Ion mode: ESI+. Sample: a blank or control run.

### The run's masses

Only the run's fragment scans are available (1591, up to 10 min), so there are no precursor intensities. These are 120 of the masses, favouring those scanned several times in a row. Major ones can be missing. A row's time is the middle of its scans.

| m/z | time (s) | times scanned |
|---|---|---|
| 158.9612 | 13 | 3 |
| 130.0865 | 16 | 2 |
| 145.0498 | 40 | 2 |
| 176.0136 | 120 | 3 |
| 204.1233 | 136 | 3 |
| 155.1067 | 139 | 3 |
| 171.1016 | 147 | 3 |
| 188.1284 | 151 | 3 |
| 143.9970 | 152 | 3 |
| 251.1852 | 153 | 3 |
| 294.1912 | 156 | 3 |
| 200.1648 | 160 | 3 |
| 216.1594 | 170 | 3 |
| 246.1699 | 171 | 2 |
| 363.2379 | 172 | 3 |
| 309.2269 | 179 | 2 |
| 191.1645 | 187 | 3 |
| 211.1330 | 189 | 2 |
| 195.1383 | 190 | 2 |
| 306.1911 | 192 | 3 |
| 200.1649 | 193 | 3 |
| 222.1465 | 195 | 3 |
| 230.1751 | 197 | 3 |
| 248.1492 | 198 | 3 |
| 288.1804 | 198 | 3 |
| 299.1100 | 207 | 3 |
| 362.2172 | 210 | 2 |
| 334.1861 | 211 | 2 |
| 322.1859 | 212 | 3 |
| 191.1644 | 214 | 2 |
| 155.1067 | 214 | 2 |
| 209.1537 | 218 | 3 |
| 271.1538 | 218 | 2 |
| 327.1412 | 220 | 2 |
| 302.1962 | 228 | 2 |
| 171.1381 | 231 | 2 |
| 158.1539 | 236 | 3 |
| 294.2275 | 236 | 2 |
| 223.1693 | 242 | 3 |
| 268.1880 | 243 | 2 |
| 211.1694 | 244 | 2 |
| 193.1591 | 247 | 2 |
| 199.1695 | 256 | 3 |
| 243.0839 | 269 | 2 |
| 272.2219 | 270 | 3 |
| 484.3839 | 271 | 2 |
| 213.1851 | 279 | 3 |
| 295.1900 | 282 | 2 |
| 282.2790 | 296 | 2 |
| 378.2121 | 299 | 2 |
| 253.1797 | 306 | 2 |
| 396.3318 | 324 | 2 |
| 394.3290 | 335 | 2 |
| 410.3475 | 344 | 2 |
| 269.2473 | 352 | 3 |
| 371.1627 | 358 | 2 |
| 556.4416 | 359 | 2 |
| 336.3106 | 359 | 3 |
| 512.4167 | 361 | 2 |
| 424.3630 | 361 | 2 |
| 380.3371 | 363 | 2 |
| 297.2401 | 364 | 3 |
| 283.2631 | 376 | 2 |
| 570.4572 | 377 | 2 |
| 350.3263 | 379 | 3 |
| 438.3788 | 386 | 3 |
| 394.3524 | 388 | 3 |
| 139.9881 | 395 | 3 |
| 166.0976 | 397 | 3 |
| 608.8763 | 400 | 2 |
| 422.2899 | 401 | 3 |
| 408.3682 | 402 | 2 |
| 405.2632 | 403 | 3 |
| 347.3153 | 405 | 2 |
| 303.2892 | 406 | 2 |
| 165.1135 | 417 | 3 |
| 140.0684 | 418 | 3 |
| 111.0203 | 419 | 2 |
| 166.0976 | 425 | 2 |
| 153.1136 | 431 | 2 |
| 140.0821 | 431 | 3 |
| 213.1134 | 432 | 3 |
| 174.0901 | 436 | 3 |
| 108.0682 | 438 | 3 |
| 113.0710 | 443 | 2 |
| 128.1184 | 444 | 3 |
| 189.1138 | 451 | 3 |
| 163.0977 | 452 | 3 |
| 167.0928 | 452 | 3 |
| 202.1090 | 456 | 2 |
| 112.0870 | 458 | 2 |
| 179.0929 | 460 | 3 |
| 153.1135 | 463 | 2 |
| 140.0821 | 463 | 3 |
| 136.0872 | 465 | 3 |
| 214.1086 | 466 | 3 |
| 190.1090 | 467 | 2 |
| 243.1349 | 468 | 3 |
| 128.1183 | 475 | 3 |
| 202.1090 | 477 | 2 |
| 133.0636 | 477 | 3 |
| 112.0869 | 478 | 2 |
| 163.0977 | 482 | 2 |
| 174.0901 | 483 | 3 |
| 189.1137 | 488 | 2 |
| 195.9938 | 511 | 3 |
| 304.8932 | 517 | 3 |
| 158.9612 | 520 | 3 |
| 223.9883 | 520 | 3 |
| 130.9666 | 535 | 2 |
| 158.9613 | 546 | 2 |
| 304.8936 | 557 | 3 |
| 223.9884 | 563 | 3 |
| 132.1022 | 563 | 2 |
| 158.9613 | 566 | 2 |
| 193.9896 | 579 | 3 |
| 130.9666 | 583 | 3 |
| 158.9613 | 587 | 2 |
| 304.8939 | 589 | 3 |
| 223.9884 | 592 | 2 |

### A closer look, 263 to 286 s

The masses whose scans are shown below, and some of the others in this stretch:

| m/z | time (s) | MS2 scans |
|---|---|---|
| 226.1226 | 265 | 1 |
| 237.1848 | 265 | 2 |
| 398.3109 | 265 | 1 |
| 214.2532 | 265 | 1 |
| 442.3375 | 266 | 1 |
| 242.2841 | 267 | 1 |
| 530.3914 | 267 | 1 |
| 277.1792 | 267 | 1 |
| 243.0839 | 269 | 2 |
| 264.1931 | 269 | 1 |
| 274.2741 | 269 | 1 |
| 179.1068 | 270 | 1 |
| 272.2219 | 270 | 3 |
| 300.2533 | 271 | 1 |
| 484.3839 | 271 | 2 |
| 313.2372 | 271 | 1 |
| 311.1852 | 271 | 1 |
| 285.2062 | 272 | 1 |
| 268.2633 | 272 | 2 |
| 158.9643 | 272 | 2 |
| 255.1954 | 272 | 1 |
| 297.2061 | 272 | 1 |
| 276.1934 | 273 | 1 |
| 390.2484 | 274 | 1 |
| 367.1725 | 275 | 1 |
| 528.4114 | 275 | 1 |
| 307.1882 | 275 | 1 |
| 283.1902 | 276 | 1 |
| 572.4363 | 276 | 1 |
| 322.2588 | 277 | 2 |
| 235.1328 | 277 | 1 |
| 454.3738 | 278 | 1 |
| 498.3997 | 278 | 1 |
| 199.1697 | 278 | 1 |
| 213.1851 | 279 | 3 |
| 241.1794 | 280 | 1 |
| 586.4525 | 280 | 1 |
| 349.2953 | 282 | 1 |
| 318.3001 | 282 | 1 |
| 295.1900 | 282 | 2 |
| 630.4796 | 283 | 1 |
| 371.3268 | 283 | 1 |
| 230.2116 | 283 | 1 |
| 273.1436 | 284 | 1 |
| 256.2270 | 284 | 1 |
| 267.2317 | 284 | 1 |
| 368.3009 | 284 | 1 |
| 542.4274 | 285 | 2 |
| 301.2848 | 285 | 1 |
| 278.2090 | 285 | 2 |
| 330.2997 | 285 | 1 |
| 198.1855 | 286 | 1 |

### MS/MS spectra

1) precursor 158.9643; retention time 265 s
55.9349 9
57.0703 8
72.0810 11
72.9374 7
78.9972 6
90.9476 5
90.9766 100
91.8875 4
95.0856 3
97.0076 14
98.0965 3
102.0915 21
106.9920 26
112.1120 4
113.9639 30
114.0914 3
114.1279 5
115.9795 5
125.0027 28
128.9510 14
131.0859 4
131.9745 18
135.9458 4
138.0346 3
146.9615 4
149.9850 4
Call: No annotation.

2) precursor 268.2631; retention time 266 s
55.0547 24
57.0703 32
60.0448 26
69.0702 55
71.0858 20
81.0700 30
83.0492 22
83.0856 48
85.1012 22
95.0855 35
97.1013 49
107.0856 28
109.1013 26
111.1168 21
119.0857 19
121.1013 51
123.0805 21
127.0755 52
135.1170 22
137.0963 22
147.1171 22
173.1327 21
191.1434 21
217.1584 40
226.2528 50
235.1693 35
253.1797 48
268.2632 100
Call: Ion formula C17H34NO+; adduct and structure open. A better scan would help confirm this. (p = 0.97).
Ranked candidates for C17H33NO [M+H]+:
N-[(E)-pentadec-2-enyl]acetamide, CCCCCCCCCCCCC=CCNC(C)=O: 11%
other: 89%
Peaks:
55.0547 = C4H7+
57.0703 = C4H9+
60.0448 = C2H6NO+
69.0702 = C5H9+
71.0858 = C5H11+
81.0700 = C6H9+
83.0492 = C5H7O+
83.0856 = C6H11+
85.1012 = C6H13+
95.0855 = C7H11+
97.1013 = C7H13+
107.0856 = C8H11+
109.1013 = C8H13+
111.1168 = C8H15+
119.0857 = C9H11+
121.1013 = C9H13+
123.0805 = C8H11O+
135.1170 = C10H15+
137.0963 = C9H13O+
147.1171 = C11H15+
226.2528 = C15H32N+
268.2632 = precursor

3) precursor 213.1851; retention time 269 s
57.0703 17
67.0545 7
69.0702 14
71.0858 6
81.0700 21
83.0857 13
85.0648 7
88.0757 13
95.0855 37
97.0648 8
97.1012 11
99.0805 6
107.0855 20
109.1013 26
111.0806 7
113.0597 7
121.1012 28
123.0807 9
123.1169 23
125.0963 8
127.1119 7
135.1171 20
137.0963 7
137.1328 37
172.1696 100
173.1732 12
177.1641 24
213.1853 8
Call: Ion C13H25O2+, likely [M+H]+ of C13H24O2; structure open. (p = 0.98).
Peaks:
57.0703 = C4H9+
67.0545 = C5H7+
69.0702 = C5H9+
71.0858 = C5H11+
81.0700 = C6H9+
83.0857 = C6H11+
85.0648 = C5H9O+
95.0855 = C7H11+
97.0648 = C6H9O+
97.1012 = C7H13+
99.0805 = C6H11O+
107.0855 = C8H11+
109.1013 = C8H13+
111.0806 = C7H11O+
113.0597 = C6H9O2+
123.1169 = C9H15+
125.0963 = C8H13O+
127.1119 = C8H15O+
135.1171 = C10H15+
137.1328 = C10H17+
177.1641 = C13H21+
213.1853 = precursor

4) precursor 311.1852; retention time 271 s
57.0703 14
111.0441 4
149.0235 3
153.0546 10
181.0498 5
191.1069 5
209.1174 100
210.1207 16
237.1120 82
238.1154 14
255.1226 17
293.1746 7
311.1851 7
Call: Ion C17H27O5+, likely [M+H]+ of C17H26O5; structure open. (p = 0.87).
Peaks:
57.0703 = C4H9+
153.0546 = C8H9O3+
181.0498 = C9H9O4+
191.1069 = C12H15O2+
209.1174 = C12H17O3+
237.1120 = C13H17O4+
255.1226 = C13H19O5+
293.1746 = C17H25O4+
311.1851 = precursor

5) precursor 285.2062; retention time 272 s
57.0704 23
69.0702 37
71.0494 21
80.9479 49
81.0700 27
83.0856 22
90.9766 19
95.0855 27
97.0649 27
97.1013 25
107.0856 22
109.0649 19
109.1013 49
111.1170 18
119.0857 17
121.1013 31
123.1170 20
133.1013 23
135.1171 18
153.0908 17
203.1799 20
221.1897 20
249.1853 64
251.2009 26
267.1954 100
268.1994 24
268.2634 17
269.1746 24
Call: Ion C16H29O4+, likely [M+H]+ of C16H28O4; structure open. (p = 0.84).
Peaks:
57.0704 = C4H9+
69.0702 = C5H9+
71.0494 = C4H7O+
81.0700 = C6H9+
83.0856 = C6H11+
95.0855 = C7H11+
97.0649 = C6H9O+
97.1013 = C7H13+
107.0856 = C8H11+
109.0649 = C7H9O+
109.1013 = C8H13+
111.1170 = C8H15+
119.0857 = C9H11+
121.1013 = C9H13+
123.1170 = C9H15+
133.1013 = C10H13+
135.1171 = C10H15+
153.0908 = C9H13O2+
203.1799 = C15H23+
221.1897 = C15H25O+
249.1853 = C16H25O2+
267.1954 = C16H27O3+
269.1746 = C15H25O4+

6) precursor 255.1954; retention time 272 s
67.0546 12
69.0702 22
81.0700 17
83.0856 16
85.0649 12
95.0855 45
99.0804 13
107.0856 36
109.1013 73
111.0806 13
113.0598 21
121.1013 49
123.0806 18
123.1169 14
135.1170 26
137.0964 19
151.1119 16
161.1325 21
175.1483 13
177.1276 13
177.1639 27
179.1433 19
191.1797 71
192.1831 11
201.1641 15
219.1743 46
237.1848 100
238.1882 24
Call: Ion formula C15H27O3+; adduct and structure open. (p = 1.00).
Peaks:
67.0546 = C5H7+
69.0702 = C5H9+
81.0700 = C6H9+
83.0856 = C6H11+
85.0649 = C5H9O+
95.0855 = C7H11+
99.0804 = C6H11O+
107.0856 = C8H11+
109.1013 = C8H13+
111.0806 = C7H11O+
113.0598 = C6H9O2+
121.1013 = C9H13+
123.0806 = C8H11O+
123.1169 = C9H15+
135.1170 = C10H15+
137.0964 = C9H13O+
151.1119 = C10H15O+
161.1325 = C12H17+
175.1483 = C13H19+
177.1276 = C12H17O+
177.1639 = C13H21+
179.1433 = C12H19O+
191.1797 = C14H23+
201.1641 = C15H21+
219.1743 = C15H23O+
237.1848 = C15H25O2+

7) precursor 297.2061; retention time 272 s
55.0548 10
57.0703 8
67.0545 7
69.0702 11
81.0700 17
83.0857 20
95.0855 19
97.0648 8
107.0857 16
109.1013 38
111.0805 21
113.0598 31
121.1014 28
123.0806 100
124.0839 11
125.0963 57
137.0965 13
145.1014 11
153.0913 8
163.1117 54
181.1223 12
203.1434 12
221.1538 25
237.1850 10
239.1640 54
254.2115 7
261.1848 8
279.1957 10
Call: Ion formula probably C17H29O4+. (p = 0.79).
Peaks:
55.0548 = C4H7+
57.0703 = C4H9+
67.0545 = C5H7+
69.0702 = C5H9+
81.0700 = C6H9+
83.0857 = C6H11+
95.0855 = C7H11+
97.0648 = C6H9O+
107.0857 = C8H11+
109.1013 = C8H13+
111.0805 = C7H11O+
113.0598 = C6H9O2+
121.1014 = C9H13+
123.0806 = C8H11O+
125.0963 = C8H13O+
137.0965 = C9H13O+
145.1014 = C11H13+
153.0913 = C9H13O2+
163.1117 = C11H15O+
181.1223 = C11H17O2+
203.1434 = C14H19O+
221.1538 = C14H21O2+
237.1850 = C15H25O2+
239.1640 = C14H23O3+
261.1848 = C17H25O2+
279.1957 = C17H27O3+

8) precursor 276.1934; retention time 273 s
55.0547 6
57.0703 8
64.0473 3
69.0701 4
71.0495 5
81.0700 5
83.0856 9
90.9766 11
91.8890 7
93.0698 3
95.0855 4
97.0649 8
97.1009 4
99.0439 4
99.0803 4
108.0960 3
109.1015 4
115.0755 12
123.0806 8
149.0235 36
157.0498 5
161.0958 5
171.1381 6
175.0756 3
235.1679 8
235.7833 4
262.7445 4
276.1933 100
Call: Small ions: 171.1381 C10H19O2+, 123.0806 C8H11O+, 115.0755 C6H11O2+, 109.1015 C8H13+, 97.1009 C7H13+, 97.0649 C6H9O+, 95.0855 C7H11+, 93.0698 C7H9+, 83.0856 C6H11+, 81.0700 C6H9+, 71.0495 C4H7O+, 69.0701 C5H9+, 57.0703 C4H9+, 55.0547 C4H7+.

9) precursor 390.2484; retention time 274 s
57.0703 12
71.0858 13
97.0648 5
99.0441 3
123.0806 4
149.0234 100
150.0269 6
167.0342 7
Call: Small ions: 71.0858 C5H11+, 57.0703 C4H9+.

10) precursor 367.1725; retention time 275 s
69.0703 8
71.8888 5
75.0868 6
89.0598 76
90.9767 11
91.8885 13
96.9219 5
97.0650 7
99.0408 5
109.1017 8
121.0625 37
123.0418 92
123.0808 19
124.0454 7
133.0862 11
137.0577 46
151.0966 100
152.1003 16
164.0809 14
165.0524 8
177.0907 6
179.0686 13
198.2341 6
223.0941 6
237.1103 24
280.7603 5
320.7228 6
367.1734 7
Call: Ion C17H28NaO7+, likely [M+Na]+ of C17H28O7; structure open. (p = 0.76).
Peaks:
69.0703 = C5H9+
89.0598 = C4H9O2+
97.0650 = C6H9O+
99.0408 = C3H8NaO2+
109.1017 = C8H13+
121.0625 = C6H10NaO+
123.0418 = C5H8NaO2+
123.0808 = C8H11O+
133.0862 = C6H13O3+
137.0577 = C6H10NaO2+
151.0966 = C6H15O4+
165.0524 = C7H10NaO3+
177.0907 = C11H13O2+
179.0686 = C8H12NaO3+
223.0941 = C10H16NaO4+
237.1103 = C11H18NaO4+
367.1734 = precursor

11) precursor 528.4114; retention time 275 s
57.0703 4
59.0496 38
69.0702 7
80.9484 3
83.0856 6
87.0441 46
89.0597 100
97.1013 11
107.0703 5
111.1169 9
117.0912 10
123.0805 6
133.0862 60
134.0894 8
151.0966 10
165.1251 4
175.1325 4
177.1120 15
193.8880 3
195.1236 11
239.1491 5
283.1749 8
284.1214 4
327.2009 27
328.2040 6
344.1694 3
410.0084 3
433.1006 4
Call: Ion C26H58NO9+, likely [M+NH4]+ of C26H54O9; structure open. (p = 0.93).
Ranked candidates for C26H54O9 [M+NH4]+:
CCCCCCCCCCC(O)COCCOCCOCCOCCOCCOCCOCCO: 15%
OCCCCCCCCCCCCOCCOCCOCCOCCOCCOCCOCCO (in silico): 5%
CCCCCCCCCCCC(O)OCCOCCOCCOCCOCCOCCOCCO (in silico): 3%
other: 77%
Peaks:
59.0496 = C3H7O+
69.0702 = C5H9+
83.0856 = C6H11+
87.0441 = C4H7O2+
89.0597 = C4H9O2+
97.1013 = C7H13+
107.0703 = C4H11O3+
111.1169 = C8H15+
117.0912 = C6H13O2+
123.0805 = C8H11O+
133.0862 = C6H13O3+
151.0966 = C6H15O4+
177.1120 = C8H17O4+
195.1236 = C8H19O5+
239.1491 = C10H23O6+
283.1749 = C12H27O7+
327.2009 = C14H31O8+

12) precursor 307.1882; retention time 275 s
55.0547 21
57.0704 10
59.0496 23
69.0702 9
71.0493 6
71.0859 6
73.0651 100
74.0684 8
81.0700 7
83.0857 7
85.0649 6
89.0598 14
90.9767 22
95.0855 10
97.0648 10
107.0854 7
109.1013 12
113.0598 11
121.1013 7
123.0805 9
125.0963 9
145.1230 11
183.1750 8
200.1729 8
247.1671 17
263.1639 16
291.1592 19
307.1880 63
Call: Elutes with scan 5, and the two masses fit one molecule, C16H28O4, as [M+H]+ there and [M+Na]+ here. That would make the ion C16H28NaO4+.
Peaks:
55.0547 = C4H7+
57.0704 = C4H9+
59.0496 = C3H7O+
69.0702 = C5H9+
71.0493 = C4H7O+
71.0859 = C5H11+
73.0651 = C4H9O+
81.0700 = C6H9+
83.0857 = C6H11+
85.0649 = C5H9O+
95.0855 = C7H11+
97.0648 = C6H9O+
107.0854 = C8H11+
109.1013 = C8H13+
113.0598 = C6H9O2+
121.1013 = C9H13+
123.0805 = C8H11O+
125.0963 = C8H13O+
145.1230 = C8H17O2+
183.1750 = C12H23O+
247.1671 = C14H24NaO2+
307.1880 = precursor

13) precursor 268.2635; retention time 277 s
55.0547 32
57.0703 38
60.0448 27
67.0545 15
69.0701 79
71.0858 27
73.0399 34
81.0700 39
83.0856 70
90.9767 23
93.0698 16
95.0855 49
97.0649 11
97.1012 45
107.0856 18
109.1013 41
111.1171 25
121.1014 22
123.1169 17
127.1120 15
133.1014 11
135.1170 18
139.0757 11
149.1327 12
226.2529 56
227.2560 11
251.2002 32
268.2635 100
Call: Ion formula C17H34NO+; adduct and structure open. (p = 0.99).
Peaks:
55.0547 = C4H7+
57.0703 = C4H9+
60.0448 = C2H6NO+
67.0545 = C5H7+
69.0701 = C5H9+
71.0858 = C5H11+
81.0700 = C6H9+
83.0856 = C6H11+
93.0698 = C7H9+
95.0855 = C7H11+
97.0649 = C6H9O+
97.1012 = C7H13+
107.0856 = C8H11+
109.1013 = C8H13+
111.1171 = C8H15+
121.1014 = C9H13+
123.1169 = C9H15+
127.1120 = C8H15O+
133.1014 = C10H13+
135.1170 = C10H15+
226.2529 = C15H32N+
268.2635 = precursor

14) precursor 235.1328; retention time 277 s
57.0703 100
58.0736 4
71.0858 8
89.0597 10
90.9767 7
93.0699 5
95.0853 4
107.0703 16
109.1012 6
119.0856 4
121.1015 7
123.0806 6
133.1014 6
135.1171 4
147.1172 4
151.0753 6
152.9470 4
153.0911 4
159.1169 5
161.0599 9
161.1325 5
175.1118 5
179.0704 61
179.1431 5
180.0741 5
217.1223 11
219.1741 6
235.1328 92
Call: Ion formula C14H19O3+; adduct and structure open. (p = 1.00).
Peaks:
57.0703 = C4H9+
71.0858 = C5H11+
93.0699 = C7H9+
107.0703 = C4H11O3+
109.1012 = C8H13+
119.0856 = C9H11+
121.1015 = C9H13+
123.0806 = C8H11O+
133.1014 = C10H13+
151.0753 = C9H11O2+
153.0911 = C9H13O2+
159.1169 = C12H15+
161.0599 = C10H9O2+
161.1325 = C12H17+
175.1118 = C12H15O+
179.0704 = C10H11O3+
179.1431 = C12H19O+
217.1223 = C14H17O2+
235.1328 = precursor

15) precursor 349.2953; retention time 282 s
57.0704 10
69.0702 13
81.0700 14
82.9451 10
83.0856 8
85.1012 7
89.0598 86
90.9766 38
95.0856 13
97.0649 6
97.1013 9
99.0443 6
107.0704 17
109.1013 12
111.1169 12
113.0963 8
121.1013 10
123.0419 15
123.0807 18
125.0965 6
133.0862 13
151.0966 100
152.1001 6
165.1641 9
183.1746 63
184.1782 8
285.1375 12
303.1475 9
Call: Ion C19H41O5+, likely [M+H]+ of C19H40O5; structure open. (p = 0.94).
Peaks:
57.0704 = C4H9+
69.0702 = C5H9+
81.0700 = C6H9+
83.0856 = C6H11+
85.1012 = C6H13+
95.0856 = C7H11+
97.0649 = C6H9O+
97.1013 = C7H13+
99.0443 = C5H7O2+
107.0704 = C4H11O3+
109.1013 = C8H13+
111.1169 = C8H15+
113.0963 = C7H13O+
121.1013 = C9H13+
123.0807 = C8H11O+
125.0965 = C8H13O+
151.0966 = C6H15O4+
165.1641 = C12H21+
183.1746 = C12H23O+

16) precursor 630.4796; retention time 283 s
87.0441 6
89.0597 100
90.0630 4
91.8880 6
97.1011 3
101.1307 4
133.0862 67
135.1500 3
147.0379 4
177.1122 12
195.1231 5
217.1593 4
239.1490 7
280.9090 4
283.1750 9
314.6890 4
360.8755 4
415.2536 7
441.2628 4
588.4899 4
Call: Ion C31H68NO11+, likely [M+NH4]+ of C31H64O11; structure open. (p = 0.80).
Ranked candidates for C31H64O11 [M+NH4]+:
CCCCCCCCCCCOCCOCCOCCOCCOCCOCCOCCOCCOCCOCCO: 35%
CCCCCC(CCCCC)OCCOCCOCCOCCOCCOCCOCCOCCOCCOCCO: 7%
other: 58%
Peaks:
87.0441 = C4H7O2+
89.0597 = C4H9O2+
133.0862 = C6H13O3+
177.1122 = C8H17O4+
195.1231 = C8H19O5+
239.1490 = C10H23O6+
283.1750 = C12H27O7+
415.2536 = C18H39O10+

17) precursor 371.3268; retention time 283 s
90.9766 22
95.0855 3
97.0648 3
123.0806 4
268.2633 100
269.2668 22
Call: [M]+ of C21H43N2O3. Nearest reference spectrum Myristamidopropyl betaine, C(CCCCCCC)CCCCCC(=O)NCCC[N+](C)(C)CC(=O)O; the fit is partial, so an isomer is as likely. The spectrum does not place double bonds or branches.
Peaks:
95.0855 = C7H11+
268.2633 = C17H34NO+

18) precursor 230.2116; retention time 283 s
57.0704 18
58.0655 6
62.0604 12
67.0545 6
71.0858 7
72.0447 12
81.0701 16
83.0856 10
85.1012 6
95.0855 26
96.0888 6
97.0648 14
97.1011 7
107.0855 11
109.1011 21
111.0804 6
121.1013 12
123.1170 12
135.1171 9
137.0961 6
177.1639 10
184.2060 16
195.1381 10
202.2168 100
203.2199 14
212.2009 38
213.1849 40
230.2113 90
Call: This mass peaks at the same time as that of scan 3, and together they fit one molecule, C13H24O2, as [M+H]+ there and [M+NH4]+ here. So this ion is probably C13H28NO2+.
Peaks:
57.0704 = C4H9+
58.0655 = C3H8N+
62.0604 = C2H8NO+
67.0545 = C5H7+
71.0858 = C5H11+
72.0447 = C3H6NO+
81.0701 = C6H9+
83.0856 = C6H11+
85.1012 = C6H13+
95.0855 = C7H11+
97.0648 = C6H9O+
97.1011 = C7H13+
107.0855 = C8H11+
109.1011 = C8H13+
111.0804 = C7H11O+
121.1013 = C9H13+
123.1170 = C9H15+
135.1171 = C10H15+
177.1639 = C13H21+
184.2060 = C12H26N+
202.2168 = C12H28NO+
212.2009 = C13H26NO+
213.1849 = C13H25O2+
230.2113 = precursor

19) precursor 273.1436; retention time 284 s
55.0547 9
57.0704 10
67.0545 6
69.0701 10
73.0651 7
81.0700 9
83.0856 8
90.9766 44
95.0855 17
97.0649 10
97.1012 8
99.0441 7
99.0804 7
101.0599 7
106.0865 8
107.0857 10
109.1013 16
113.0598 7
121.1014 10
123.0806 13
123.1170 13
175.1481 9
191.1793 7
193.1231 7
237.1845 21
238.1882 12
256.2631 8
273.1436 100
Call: Small ions: 123.0806 C8H11O+, 121.1014 C9H13+, 113.0598 C6H9O2+, 109.1013 C8H13+, 107.0857 C8H11+, 106.0865 C4H12NO2+, 101.0599 C5H9O2+, 99.0804 C6H11O+, 99.0441 C5H7O2+, 97.1012 C7H13+, 97.0649 C6H9O+, 95.0855 C7H11+, 83.0856 C6H11+, 81.0700 C6H9+, 73.0651 C4H9O+, 69.0701 C5H9+, 67.0545 C5H7+, 57.0704 C4H9+, 55.0547 C4H7+.

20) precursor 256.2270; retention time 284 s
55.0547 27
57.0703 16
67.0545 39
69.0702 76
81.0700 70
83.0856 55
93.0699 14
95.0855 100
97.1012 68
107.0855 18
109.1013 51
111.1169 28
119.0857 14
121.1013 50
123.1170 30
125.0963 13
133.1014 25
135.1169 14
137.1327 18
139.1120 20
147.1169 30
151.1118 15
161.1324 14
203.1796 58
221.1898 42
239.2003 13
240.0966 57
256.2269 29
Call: Ion formula C15H30NO2+; adduct and structure open. (p = 1.00).
Peaks:
55.0547 = C4H7+
57.0703 = C4H9+
67.0545 = C5H7+
69.0702 = C5H9+
81.0700 = C6H9+
83.0856 = C6H11+
93.0699 = C7H9+
95.0855 = C7H11+
97.1012 = C7H13+
107.0855 = C8H11+
109.1013 = C8H13+
111.1169 = C8H15+
119.0857 = C9H11+
121.1013 = C9H13+
123.1170 = C9H15+
125.0963 = C8H13O+
133.1014 = C10H13+
135.1169 = C10H15+
137.1327 = C10H17+
139.1120 = C9H15O+
161.1324 = C12H17+
203.1796 = C15H23+
221.1898 = C15H25O+
239.2003 = C15H27O2+
256.2269 = precursor

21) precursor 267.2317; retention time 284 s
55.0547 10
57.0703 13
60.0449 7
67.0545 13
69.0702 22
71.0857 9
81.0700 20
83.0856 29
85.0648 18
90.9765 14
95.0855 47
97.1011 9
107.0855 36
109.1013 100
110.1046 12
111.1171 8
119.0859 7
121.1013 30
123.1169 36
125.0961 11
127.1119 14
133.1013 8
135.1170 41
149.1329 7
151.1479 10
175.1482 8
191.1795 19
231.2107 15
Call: Ion formula C17H31O2+; adduct and structure open. (p = 1.00).
Peaks:
55.0547 = C4H7+
57.0703 = C4H9+
67.0545 = C5H7+
69.0702 = C5H9+
71.0857 = C5H11+
81.0700 = C6H9+
83.0856 = C6H11+
85.0648 = C5H9O+
95.0855 = C7H11+
97.1011 = C7H13+
107.0855 = C8H11+
109.1013 = C8H13+
111.1171 = C8H15+
119.0859 = C9H11+
121.1013 = C9H13+
123.1169 = C9H15+
125.0961 = C8H13O+
127.1119 = C8H15O+
133.1013 = C10H13+
135.1170 = C10H15+
149.1329 = C11H17+
151.1479 = C11H19+
191.1795 = C14H23+
231.2107 = C17H27+

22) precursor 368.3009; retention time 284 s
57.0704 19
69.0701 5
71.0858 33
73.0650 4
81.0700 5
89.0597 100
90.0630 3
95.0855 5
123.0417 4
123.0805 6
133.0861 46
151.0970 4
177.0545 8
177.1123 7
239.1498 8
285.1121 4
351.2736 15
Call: Ion C18H42NO6+, likely [M+NH4]+ of C18H38O6; structure open. (p = 0.97). Likely class: Organooxygen compounds.
Ranked candidates for C18H38O6 [M+NH4]+:
3,6,9,12,15-Pentaoxatricosan-1-ol, CCCCCCCCOCCOCCOCCOCCOCCO: 29%
CCC(C)CCCCOCCOCCOCCOCCOCCO: 11%
other: 60%
Peaks:
57.0704 = C4H9+
69.0701 = C5H9+
71.0858 = C5H11+
73.0650 = C4H9O+
81.0700 = C6H9+
89.0597 = C4H9O2+
95.0855 = C7H11+
123.0805 = C8H11O+
133.0861 = C6H13O3+
177.1123 = C8H17O4+
239.1498 = C10H23O6+
351.2736 = C18H39O6+

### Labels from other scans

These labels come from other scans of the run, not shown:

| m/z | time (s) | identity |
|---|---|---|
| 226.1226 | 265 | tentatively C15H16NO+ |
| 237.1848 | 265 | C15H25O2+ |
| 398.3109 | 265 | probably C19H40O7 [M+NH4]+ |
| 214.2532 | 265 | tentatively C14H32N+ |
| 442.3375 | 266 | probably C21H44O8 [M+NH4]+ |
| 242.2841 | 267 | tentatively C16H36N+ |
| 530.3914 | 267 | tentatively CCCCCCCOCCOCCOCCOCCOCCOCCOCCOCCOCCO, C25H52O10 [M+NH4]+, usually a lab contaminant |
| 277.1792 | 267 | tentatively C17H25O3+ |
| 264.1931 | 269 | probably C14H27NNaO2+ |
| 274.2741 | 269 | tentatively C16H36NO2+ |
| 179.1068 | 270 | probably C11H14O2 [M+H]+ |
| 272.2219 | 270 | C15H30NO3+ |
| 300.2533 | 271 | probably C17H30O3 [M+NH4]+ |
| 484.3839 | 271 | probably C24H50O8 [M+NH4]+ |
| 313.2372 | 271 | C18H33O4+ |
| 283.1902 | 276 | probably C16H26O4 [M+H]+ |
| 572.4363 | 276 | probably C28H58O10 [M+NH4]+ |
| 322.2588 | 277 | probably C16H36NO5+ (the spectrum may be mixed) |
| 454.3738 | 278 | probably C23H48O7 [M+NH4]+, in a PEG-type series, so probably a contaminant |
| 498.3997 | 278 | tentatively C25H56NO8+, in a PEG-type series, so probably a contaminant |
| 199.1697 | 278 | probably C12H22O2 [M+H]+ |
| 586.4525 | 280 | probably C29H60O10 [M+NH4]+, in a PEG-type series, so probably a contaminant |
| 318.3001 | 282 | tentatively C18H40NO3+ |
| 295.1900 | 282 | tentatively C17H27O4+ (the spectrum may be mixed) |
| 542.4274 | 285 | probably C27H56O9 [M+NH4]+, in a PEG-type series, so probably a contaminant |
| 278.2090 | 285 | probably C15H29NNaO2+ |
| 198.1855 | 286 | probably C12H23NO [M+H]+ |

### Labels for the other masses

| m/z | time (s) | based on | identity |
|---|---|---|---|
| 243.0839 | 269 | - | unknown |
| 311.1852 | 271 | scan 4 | probably C17H26O5 [M+H]+ |
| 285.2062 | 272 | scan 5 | probably C16H28O4 [M+H]+ |
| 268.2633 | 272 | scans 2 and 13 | probably C17H34NO+ |
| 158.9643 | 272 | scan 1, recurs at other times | unknown (perhaps background, or a peak's tail) |
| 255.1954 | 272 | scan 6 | C15H27O3+ |
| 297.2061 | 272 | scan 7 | tentatively C17H29O4+ |
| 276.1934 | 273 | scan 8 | unknown |
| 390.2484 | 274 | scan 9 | unknown |
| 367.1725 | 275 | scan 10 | probably C17H28O7 [M+Na]+ |
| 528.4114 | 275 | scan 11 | probably C26H54O9 [M+NH4]+ |
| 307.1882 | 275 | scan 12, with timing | probably [M+Na]+ of the molecule that gives 285.2062 (C16H28O4) |
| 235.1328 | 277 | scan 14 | C14H19O3+ |
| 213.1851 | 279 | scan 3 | probably C13H24O2 [M+H]+ |
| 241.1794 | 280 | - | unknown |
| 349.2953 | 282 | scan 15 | probably C19H40O5 [M+H]+ |
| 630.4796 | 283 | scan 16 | probably C31H64O11 [M+NH4]+, in a PEG-type series, so probably a contaminant |
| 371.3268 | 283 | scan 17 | tentatively Myristamidopropyl betaine or an isomer, C21H43N2O3 [M]+, usually a lab contaminant |
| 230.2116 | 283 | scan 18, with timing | probably [M+NH4]+ of the molecule that gives 213.1851 (C13H24O2) |
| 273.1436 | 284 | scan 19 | unknown |
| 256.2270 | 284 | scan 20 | C15H30NO2+ |
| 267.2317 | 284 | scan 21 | C17H31O2+ |
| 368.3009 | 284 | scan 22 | probably C18H38O6 [M+NH4]+ |
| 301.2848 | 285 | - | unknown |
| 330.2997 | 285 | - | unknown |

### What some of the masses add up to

- At 272 s, 2 masses probably come from one molecule, C16H28O4: 285.2062 [M+H]+ and 307.1882 [M+Na]+.
- At 279 s, 2 masses probably come from one molecule, C13H24O2: 213.1851 [M+H]+ and 230.2116 [M+NH4]+.